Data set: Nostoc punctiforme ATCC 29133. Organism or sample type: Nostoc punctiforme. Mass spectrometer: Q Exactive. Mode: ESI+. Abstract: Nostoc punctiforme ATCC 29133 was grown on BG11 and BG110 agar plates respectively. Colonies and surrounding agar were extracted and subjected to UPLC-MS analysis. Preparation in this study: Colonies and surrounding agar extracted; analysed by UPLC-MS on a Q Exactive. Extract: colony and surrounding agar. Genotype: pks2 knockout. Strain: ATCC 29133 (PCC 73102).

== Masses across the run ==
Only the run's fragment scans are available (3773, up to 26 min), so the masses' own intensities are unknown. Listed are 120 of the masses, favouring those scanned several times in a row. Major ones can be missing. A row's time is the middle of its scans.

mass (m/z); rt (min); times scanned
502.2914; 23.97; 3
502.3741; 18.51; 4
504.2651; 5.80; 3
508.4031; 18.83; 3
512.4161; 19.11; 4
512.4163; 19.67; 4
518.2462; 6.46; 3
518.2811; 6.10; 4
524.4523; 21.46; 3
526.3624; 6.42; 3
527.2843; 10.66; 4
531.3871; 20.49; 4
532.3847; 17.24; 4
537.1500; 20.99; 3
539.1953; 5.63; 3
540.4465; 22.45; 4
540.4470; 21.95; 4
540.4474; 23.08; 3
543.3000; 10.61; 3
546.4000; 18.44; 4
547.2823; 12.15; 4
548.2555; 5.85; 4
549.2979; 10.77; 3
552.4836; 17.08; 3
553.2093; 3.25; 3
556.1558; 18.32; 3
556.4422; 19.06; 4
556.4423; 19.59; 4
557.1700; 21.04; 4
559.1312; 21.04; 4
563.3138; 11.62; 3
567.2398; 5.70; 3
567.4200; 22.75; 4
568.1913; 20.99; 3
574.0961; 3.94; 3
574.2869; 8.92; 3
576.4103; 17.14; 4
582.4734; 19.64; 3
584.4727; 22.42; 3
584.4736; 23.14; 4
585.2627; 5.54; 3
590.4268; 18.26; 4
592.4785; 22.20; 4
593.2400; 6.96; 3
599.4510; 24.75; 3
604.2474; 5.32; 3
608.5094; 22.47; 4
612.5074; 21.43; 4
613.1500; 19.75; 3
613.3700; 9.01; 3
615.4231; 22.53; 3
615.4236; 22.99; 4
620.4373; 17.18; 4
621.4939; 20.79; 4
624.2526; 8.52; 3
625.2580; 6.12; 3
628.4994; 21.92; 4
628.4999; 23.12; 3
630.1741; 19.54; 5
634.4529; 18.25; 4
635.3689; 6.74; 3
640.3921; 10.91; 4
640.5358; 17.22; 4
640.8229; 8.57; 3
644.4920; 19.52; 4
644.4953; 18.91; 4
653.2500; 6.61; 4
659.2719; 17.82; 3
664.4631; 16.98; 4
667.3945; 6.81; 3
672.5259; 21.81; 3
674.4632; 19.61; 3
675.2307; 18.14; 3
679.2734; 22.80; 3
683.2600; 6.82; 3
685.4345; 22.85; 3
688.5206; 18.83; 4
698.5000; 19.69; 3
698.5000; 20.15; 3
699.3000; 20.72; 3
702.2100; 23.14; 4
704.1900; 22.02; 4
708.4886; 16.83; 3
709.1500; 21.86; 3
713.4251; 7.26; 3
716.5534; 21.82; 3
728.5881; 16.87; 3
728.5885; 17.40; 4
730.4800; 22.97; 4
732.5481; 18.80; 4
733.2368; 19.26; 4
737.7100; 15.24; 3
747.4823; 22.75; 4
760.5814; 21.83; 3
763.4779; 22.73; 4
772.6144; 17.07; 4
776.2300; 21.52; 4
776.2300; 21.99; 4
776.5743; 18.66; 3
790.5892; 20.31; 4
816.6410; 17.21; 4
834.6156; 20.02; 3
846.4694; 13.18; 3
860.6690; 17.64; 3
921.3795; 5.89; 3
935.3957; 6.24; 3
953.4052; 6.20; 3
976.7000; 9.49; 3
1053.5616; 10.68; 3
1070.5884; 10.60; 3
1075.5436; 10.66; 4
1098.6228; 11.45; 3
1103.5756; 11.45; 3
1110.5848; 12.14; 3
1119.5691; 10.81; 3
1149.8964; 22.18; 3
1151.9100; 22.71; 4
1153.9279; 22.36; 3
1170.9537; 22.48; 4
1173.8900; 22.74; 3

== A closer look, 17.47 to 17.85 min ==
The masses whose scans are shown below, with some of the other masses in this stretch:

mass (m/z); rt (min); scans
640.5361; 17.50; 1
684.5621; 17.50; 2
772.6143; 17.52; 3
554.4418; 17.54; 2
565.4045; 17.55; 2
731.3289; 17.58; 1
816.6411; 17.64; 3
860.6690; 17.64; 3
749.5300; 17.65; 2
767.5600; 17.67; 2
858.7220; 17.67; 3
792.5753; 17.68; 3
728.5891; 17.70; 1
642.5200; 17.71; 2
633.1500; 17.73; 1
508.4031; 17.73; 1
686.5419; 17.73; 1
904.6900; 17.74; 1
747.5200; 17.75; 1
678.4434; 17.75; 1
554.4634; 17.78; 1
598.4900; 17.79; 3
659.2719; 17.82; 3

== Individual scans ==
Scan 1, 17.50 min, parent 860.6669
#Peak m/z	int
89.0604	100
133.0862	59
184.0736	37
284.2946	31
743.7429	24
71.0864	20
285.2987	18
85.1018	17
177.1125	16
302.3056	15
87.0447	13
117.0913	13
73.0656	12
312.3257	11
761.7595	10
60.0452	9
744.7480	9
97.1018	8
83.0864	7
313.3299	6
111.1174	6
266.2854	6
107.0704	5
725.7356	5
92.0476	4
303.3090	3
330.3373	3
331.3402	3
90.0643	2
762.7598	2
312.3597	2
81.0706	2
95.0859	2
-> Fragments with one fitting formula: 111.1174 C8H15+, 107.0704 C4H11O3+, 97.1018 C7H13+, 89.0604 C4H9O2+, 87.0447 C4H7O2+, 85.1018 C6H13+, 83.0864 C6H11+, 71.0864 C5H11+, 60.0452 C2H6NO+. Commonly read as 89.0604 (polyethylene glycol unit), though other structures fit.

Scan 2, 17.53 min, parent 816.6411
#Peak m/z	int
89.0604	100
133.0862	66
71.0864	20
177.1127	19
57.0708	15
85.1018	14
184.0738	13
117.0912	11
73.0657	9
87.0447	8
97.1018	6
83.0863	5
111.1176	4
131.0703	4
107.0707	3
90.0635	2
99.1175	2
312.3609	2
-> Ion C42H90NO13+, likely [M+NH4]+ of C42H86O13; structure open.
Assigned peaks: 177.1127: C8H17O4+ | 133.0862: C6H13O3+ | 131.0703: C6H11O3+ | 117.0912: C6H13O2+ | 111.1176: C8H15+ | 97.1018: C7H13+ | 89.0604: C4H9O2+ | 87.0447: C4H7O2+ | 85.1018: C6H13+ | 83.0863: C6H11+ | 73.0657: C4H9O+ | 71.0864: C5H11+ | 57.0708: C4H9+

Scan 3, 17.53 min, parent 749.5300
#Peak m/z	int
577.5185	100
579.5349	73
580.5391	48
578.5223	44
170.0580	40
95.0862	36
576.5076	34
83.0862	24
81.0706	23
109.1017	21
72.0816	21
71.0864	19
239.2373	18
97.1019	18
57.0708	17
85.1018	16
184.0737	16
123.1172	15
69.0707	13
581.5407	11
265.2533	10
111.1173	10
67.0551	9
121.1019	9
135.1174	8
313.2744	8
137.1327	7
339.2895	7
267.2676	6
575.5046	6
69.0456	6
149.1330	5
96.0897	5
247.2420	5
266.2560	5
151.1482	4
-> Ion formula probably C40H78O10P+.
Assigned peaks: 579.5349: C37H71O4+ | 577.5185: C37H69O4+ | 575.5046: C37H67O4+ | 339.2895: C21H39O3+ | 313.2744: C19H37O3+ | 265.2533: C18H33O+ | 247.2420: C18H31+ | 239.2373: C16H31O+ | 170.0580: C8H10O4+• | 151.1482: C11H19+ | 149.1330: C11H17+ | 137.1327: C10H17+ | 135.1174: C10H15+ | 123.1172: C9H15+ | 121.1019: C9H13+ | 111.1173: C8H15+ | 109.1017: C8H13+ | 97.1019: C7H13+ | 95.0862: C7H11+ | 85.1018: C6H13+ | 83.0862: C6H11+ | 81.0706: C6H9+ | 71.0864: C5H11+ | 69.0707: C5H9+ | 67.0551: C5H7+ | 57.0708: C4H9+

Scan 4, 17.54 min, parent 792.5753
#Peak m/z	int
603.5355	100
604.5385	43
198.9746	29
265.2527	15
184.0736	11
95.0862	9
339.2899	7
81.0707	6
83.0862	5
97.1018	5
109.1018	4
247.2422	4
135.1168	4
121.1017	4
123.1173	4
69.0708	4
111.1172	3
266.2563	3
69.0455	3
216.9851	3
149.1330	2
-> Ion formula probably C42H83NO10P+.
Assigned peaks: 603.5355: C39H71O4+ | 339.2899: C21H39O3+ | 265.2527: C18H33O+ | 247.2422: C18H31+ | 184.0736: C5H15NO4P+ | 135.1168: C10H15+ | 109.1018: C8H13+ | 97.1018: C7H13+ | 95.0862: C7H11+ | 83.0862: C6H11+ | 81.0707: C6H9+

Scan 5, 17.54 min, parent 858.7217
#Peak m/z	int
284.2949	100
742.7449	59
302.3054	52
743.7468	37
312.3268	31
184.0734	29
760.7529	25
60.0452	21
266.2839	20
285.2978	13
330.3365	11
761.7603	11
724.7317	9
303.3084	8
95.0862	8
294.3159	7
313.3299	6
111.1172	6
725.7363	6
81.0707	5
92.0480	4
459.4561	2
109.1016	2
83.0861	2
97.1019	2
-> Mass differences fit H3PO4 to 760.7529. Fragments with one fitting formula: 111.1172 C8H15+, 95.0862 C7H11+, 81.0707 C6H9+, 60.0452 C2H6NO+.

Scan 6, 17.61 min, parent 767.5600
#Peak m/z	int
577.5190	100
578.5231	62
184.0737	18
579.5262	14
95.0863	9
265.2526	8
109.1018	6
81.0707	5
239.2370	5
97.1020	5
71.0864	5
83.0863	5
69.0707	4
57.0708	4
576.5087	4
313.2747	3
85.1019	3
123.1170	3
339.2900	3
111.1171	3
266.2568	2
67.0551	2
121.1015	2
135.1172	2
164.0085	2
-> Fragments with one fitting formula: 109.1018 C8H13+, 95.0863 C7H11+, 81.0707 C6H9+.

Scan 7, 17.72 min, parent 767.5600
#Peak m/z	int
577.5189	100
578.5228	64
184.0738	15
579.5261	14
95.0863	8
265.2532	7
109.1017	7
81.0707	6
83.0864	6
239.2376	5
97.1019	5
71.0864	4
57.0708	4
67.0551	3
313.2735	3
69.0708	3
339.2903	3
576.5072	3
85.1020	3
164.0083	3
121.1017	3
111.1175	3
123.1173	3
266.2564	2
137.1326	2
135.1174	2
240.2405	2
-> Fragments with one fitting formula: 109.1017 C8H13+, 97.1019 C7H13+, 95.0863 C7H11+, 83.0864 C6H11+, 81.0707 C6H9+.

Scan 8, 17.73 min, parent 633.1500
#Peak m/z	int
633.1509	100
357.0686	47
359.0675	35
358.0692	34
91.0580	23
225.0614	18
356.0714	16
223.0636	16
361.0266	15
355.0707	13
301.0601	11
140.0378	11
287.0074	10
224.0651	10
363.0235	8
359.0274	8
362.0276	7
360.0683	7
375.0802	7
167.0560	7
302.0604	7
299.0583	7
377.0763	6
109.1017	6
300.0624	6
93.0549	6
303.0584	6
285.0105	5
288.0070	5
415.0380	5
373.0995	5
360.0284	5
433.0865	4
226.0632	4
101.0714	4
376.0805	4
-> Fragments with one fitting formula: 109.1017 C8H13+, 101.0714 C4H9N2O+, 93.0549 C3H9O3+.

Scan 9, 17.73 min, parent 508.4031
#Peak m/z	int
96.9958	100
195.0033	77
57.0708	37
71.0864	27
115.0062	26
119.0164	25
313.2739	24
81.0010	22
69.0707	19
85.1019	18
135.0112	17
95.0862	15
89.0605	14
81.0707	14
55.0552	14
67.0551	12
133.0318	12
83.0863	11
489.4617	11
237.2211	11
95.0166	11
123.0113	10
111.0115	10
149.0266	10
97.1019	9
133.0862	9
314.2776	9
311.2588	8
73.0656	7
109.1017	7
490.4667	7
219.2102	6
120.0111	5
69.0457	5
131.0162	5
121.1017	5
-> Fragments with one fitting formula: 109.1017 C8H13+, 97.1019 C7H13+, 95.0862 C7H11+, 89.0605 C4H9O2+, 85.1019 C6H13+, 83.0863 C6H11+, 81.0707 C6H9+, 73.0656 C4H9O+, 71.0864 C5H11+, 69.0707 C5H9+, 69.0457 C3H5N2+, 67.0551 C5H7+, 57.0708 C4H9+, 55.0552 C4H7+.

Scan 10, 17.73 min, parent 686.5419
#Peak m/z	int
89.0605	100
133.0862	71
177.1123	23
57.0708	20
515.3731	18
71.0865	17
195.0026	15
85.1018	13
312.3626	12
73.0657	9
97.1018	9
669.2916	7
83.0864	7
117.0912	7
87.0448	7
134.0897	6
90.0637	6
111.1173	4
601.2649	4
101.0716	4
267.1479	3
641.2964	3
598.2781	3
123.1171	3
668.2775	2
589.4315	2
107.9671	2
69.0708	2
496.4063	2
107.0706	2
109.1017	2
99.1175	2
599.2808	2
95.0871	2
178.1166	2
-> [M+NH4]+ of C35H72O11; a weak lead is CCCCCCCCCCCCCCCOCCOCCOCCOCCOCCOCCOCCOCCOCCOCCO or something close to it.
Possible structures for C35H72O11 [M+NH4]+ (probability): CCCCCCCCCCCCCCCOCCOCCOCCOCCOCCOCCOCCOCCOCCOCCO, p=0.40 | something else, p=0.60
Assigned peaks: 312.3626: C21H46N+ | 177.1123: C8H17O4+ | 133.0862: C6H13O3+ | 117.0912: C6H13O2+ | 97.1018: C7H13+ | 89.0605: C4H9O2+ | 87.0448: C4H7O2+ | 85.1018: C6H13+ | 83.0864: C6H11+ | 73.0657: C4H9O+ | 71.0865: C5H11+ | 57.0708: C4H9+

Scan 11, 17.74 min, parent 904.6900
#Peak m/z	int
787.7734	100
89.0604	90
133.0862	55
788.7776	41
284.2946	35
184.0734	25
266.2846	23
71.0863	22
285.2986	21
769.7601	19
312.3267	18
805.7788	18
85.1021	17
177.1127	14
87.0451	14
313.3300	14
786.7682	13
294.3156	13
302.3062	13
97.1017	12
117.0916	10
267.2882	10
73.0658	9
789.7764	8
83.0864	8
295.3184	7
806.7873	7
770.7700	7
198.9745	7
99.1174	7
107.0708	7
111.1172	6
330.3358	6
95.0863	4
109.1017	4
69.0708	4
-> Fragments with one fitting formula: 111.1172 C8H15+, 107.0708 C4H11O3+, 99.1174 C7H15+, 97.1017 C7H13+, 89.0604 C4H9O2+, 87.0451 C4H7O2+, 85.1021 C6H13+, 83.0864 C6H11+, 73.0658 C4H9O+, 71.0863 C5H11+. Commonly read as 89.0604 (polyethylene glycol unit), though other structures fit.

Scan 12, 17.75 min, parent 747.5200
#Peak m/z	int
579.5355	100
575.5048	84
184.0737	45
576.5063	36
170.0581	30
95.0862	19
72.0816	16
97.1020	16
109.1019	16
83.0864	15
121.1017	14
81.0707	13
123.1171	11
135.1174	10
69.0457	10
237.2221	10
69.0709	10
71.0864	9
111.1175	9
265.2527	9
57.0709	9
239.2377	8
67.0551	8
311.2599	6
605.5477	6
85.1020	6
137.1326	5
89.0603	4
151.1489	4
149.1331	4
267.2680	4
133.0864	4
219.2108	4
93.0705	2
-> Fragments with one fitting formula: 137.1326 C10H17+, 135.1174 C10H15+, 123.1171 C9H15+, 121.1017 C9H13+, 111.1175 C8H15+, 109.1019 C8H13+, 97.1020 C7H13+, 95.0862 C7H11+, 85.1020 C6H13+, 83.0864 C6H11+, 81.0707 C6H9+, 72.0816 C4H10N+, 71.0864 C5H11+, 69.0709 C5H9+, 69.0457 C3H5N2+, 67.0551 C5H7+, 57.0709 C4H9+.

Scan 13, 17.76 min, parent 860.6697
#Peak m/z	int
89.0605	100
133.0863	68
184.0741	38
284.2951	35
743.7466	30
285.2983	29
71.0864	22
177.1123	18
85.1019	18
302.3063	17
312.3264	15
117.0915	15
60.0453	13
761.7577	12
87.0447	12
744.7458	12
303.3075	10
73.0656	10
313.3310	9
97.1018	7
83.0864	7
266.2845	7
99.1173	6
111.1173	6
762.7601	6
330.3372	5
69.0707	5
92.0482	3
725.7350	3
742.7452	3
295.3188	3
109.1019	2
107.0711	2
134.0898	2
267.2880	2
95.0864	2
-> Fragments with one fitting formula: 111.1173 C8H15+, 99.1173 C7H15+, 97.1018 C7H13+, 89.0605 C4H9O2+, 87.0447 C4H7O2+, 85.1019 C6H13+, 83.0864 C6H11+, 73.0656 C4H9O+, 71.0864 C5H11+, 60.0453 C2H6NO+. Commonly read as 89.0605 (polyethylene glycol unit), though other structures fit.

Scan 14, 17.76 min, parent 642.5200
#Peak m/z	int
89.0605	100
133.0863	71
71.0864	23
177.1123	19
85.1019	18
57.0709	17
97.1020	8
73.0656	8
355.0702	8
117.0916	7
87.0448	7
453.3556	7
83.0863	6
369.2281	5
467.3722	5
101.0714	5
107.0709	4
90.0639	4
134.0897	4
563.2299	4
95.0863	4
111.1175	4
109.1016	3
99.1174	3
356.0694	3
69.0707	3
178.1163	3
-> [M+NH4]+ of C33H68O10; a weak lead is CCCCCCCCCCCCCCCOCCOCCOCCOCCOCCOCCOCCOCCOCCO or something close to it. Likely class: Organooxygen compounds.
Assigned peaks: 177.1123: C8H17O4+ | 133.0863: C6H13O3+ | 117.0916: C6H13O2+ | 107.0709: C4H11O3+ | 97.1020: C7H13+ | 89.0605: C4H9O2+ | 87.0448: C4H7O2+ | 85.1019: C6H13+ | 83.0863: C6H11+ | 73.0656: C4H9O+ | 71.0864: C5H11+ | 57.0709: C4H9+

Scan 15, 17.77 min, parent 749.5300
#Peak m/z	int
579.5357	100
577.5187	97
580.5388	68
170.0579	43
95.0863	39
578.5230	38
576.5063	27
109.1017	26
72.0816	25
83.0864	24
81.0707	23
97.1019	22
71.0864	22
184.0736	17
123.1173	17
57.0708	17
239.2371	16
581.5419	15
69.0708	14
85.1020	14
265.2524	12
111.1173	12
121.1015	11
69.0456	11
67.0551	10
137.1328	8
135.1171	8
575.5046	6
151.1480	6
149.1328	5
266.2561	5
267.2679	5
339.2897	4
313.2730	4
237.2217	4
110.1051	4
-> Ion formula probably C40H78O10P+.
Assigned peaks: 579.5357: C37H71O4+ | 577.5187: C37H69O4+ | 575.5046: C37H67O4+ | 339.2897: C21H39O3+ | 267.2679: C18H35O+ | 265.2524: C18H33O+ | 239.2371: C16H31O+ | 170.0579: C8H10O4+• | 151.1480: C11H19+ | 149.1328: C11H17+ | 137.1328: C10H17+ | 135.1171: C10H15+ | 123.1173: C9H15+ | 121.1015: C9H13+ | 111.1173: C8H15+ | 109.1017: C8H13+ | 97.1019: C7H13+ | 95.0863: C7H11+ | 85.1020: C6H13+ | 83.0864: C6H11+ | 81.0707: C6H9+ | 71.0864: C5H11+ | 69.0708: C5H9+ | 67.0551: C5H7+ | 57.0708: C4H9+

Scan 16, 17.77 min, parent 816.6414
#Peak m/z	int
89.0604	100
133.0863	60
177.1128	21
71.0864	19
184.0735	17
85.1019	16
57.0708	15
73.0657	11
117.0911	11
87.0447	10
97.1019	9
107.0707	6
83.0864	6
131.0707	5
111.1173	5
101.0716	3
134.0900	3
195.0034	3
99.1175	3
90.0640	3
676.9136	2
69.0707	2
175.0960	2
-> Ion C42H90NO13+, likely [M+NH4]+ of C42H86O13; structure open.
Assigned peaks: 177.1128: C8H17O4+ | 133.0863: C6H13O3+ | 131.0707: C6H11O3+ | 117.0911: C6H13O2+ | 111.1173: C8H15+ | 107.0707: C4H11O3+ | 97.1019: C7H13+ | 89.0604: C4H9O2+ | 87.0447: C4H7O2+ | 85.1019: C6H13+ | 83.0864: C6H11+ | 73.0657: C4H9O+ | 71.0864: C5H11+ | 57.0708: C4H9+

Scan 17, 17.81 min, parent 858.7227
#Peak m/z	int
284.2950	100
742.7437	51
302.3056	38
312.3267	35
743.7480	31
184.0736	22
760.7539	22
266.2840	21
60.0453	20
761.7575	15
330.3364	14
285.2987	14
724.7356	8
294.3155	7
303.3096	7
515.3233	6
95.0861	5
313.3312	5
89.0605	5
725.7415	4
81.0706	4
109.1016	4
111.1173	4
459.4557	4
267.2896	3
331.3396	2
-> Fragments with one fitting formula: 95.0861 C7H11+, 60.0453 C2H6NO+.

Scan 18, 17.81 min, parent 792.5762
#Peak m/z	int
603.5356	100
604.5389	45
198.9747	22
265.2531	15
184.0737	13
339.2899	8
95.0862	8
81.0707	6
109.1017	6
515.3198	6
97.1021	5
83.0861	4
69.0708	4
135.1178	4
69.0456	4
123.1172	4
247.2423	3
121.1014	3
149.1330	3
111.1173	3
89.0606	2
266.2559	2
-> Ion formula probably C42H83NO10P+.
Assigned peaks: 603.5356: C39H71O4+ | 339.2899: C21H39O3+ | 265.2531: C18H33O+ | 184.0737: C5H15NO4P+ | 135.1178: C10H15+ | 109.1017: C8H13+ | 97.1021: C7H13+ | 95.0862: C7H11+ | 83.0861: C6H11+ | 81.0707: C6H9+ | 69.0708: C5H9+

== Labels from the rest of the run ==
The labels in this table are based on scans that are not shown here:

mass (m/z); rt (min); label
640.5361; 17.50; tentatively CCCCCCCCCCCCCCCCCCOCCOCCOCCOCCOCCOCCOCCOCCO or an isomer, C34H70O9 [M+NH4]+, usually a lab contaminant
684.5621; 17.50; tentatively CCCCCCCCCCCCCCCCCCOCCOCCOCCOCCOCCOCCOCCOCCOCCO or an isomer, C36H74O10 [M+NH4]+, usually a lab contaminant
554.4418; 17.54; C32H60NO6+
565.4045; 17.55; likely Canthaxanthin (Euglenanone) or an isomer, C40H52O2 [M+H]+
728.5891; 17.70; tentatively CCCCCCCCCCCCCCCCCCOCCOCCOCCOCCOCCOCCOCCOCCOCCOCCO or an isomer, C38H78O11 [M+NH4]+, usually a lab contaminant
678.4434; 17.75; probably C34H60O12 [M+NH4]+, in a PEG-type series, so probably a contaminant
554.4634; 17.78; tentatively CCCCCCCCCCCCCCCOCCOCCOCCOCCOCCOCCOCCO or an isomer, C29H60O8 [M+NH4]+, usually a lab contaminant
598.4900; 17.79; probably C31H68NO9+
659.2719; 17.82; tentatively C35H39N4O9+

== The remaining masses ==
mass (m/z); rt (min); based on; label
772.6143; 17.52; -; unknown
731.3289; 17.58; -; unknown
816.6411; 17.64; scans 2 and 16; probably C42H86O13 [M+NH4]+
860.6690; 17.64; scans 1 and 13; unknown
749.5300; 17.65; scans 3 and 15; tentatively C40H78O10P+
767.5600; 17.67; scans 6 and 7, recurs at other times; unknown (perhaps background, or a peak's tail)
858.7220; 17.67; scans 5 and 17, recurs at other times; unknown (perhaps background, or a peak's tail)
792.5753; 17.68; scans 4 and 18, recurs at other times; tentatively C42H83NO10P+ (perhaps background, or a peak's tail)
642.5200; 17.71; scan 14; tentatively CCCCCCCCCCCCCCCOCCOCCOCCOCCOCCOCCOCCOCCOCCO or an isomer, C33H68O10 [M+NH4]+, usually a lab contaminant
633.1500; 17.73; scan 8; unknown
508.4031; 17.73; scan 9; unknown
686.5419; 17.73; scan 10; tentatively CCCCCCCCCCCCCCCOCCOCCOCCOCCOCCOCCOCCOCCOCCOCCO or an isomer, C35H72O11 [M+NH4]+, usually a lab contaminant
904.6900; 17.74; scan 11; unknown
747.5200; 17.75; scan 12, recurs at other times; unknown (perhaps background, or a peak's tail)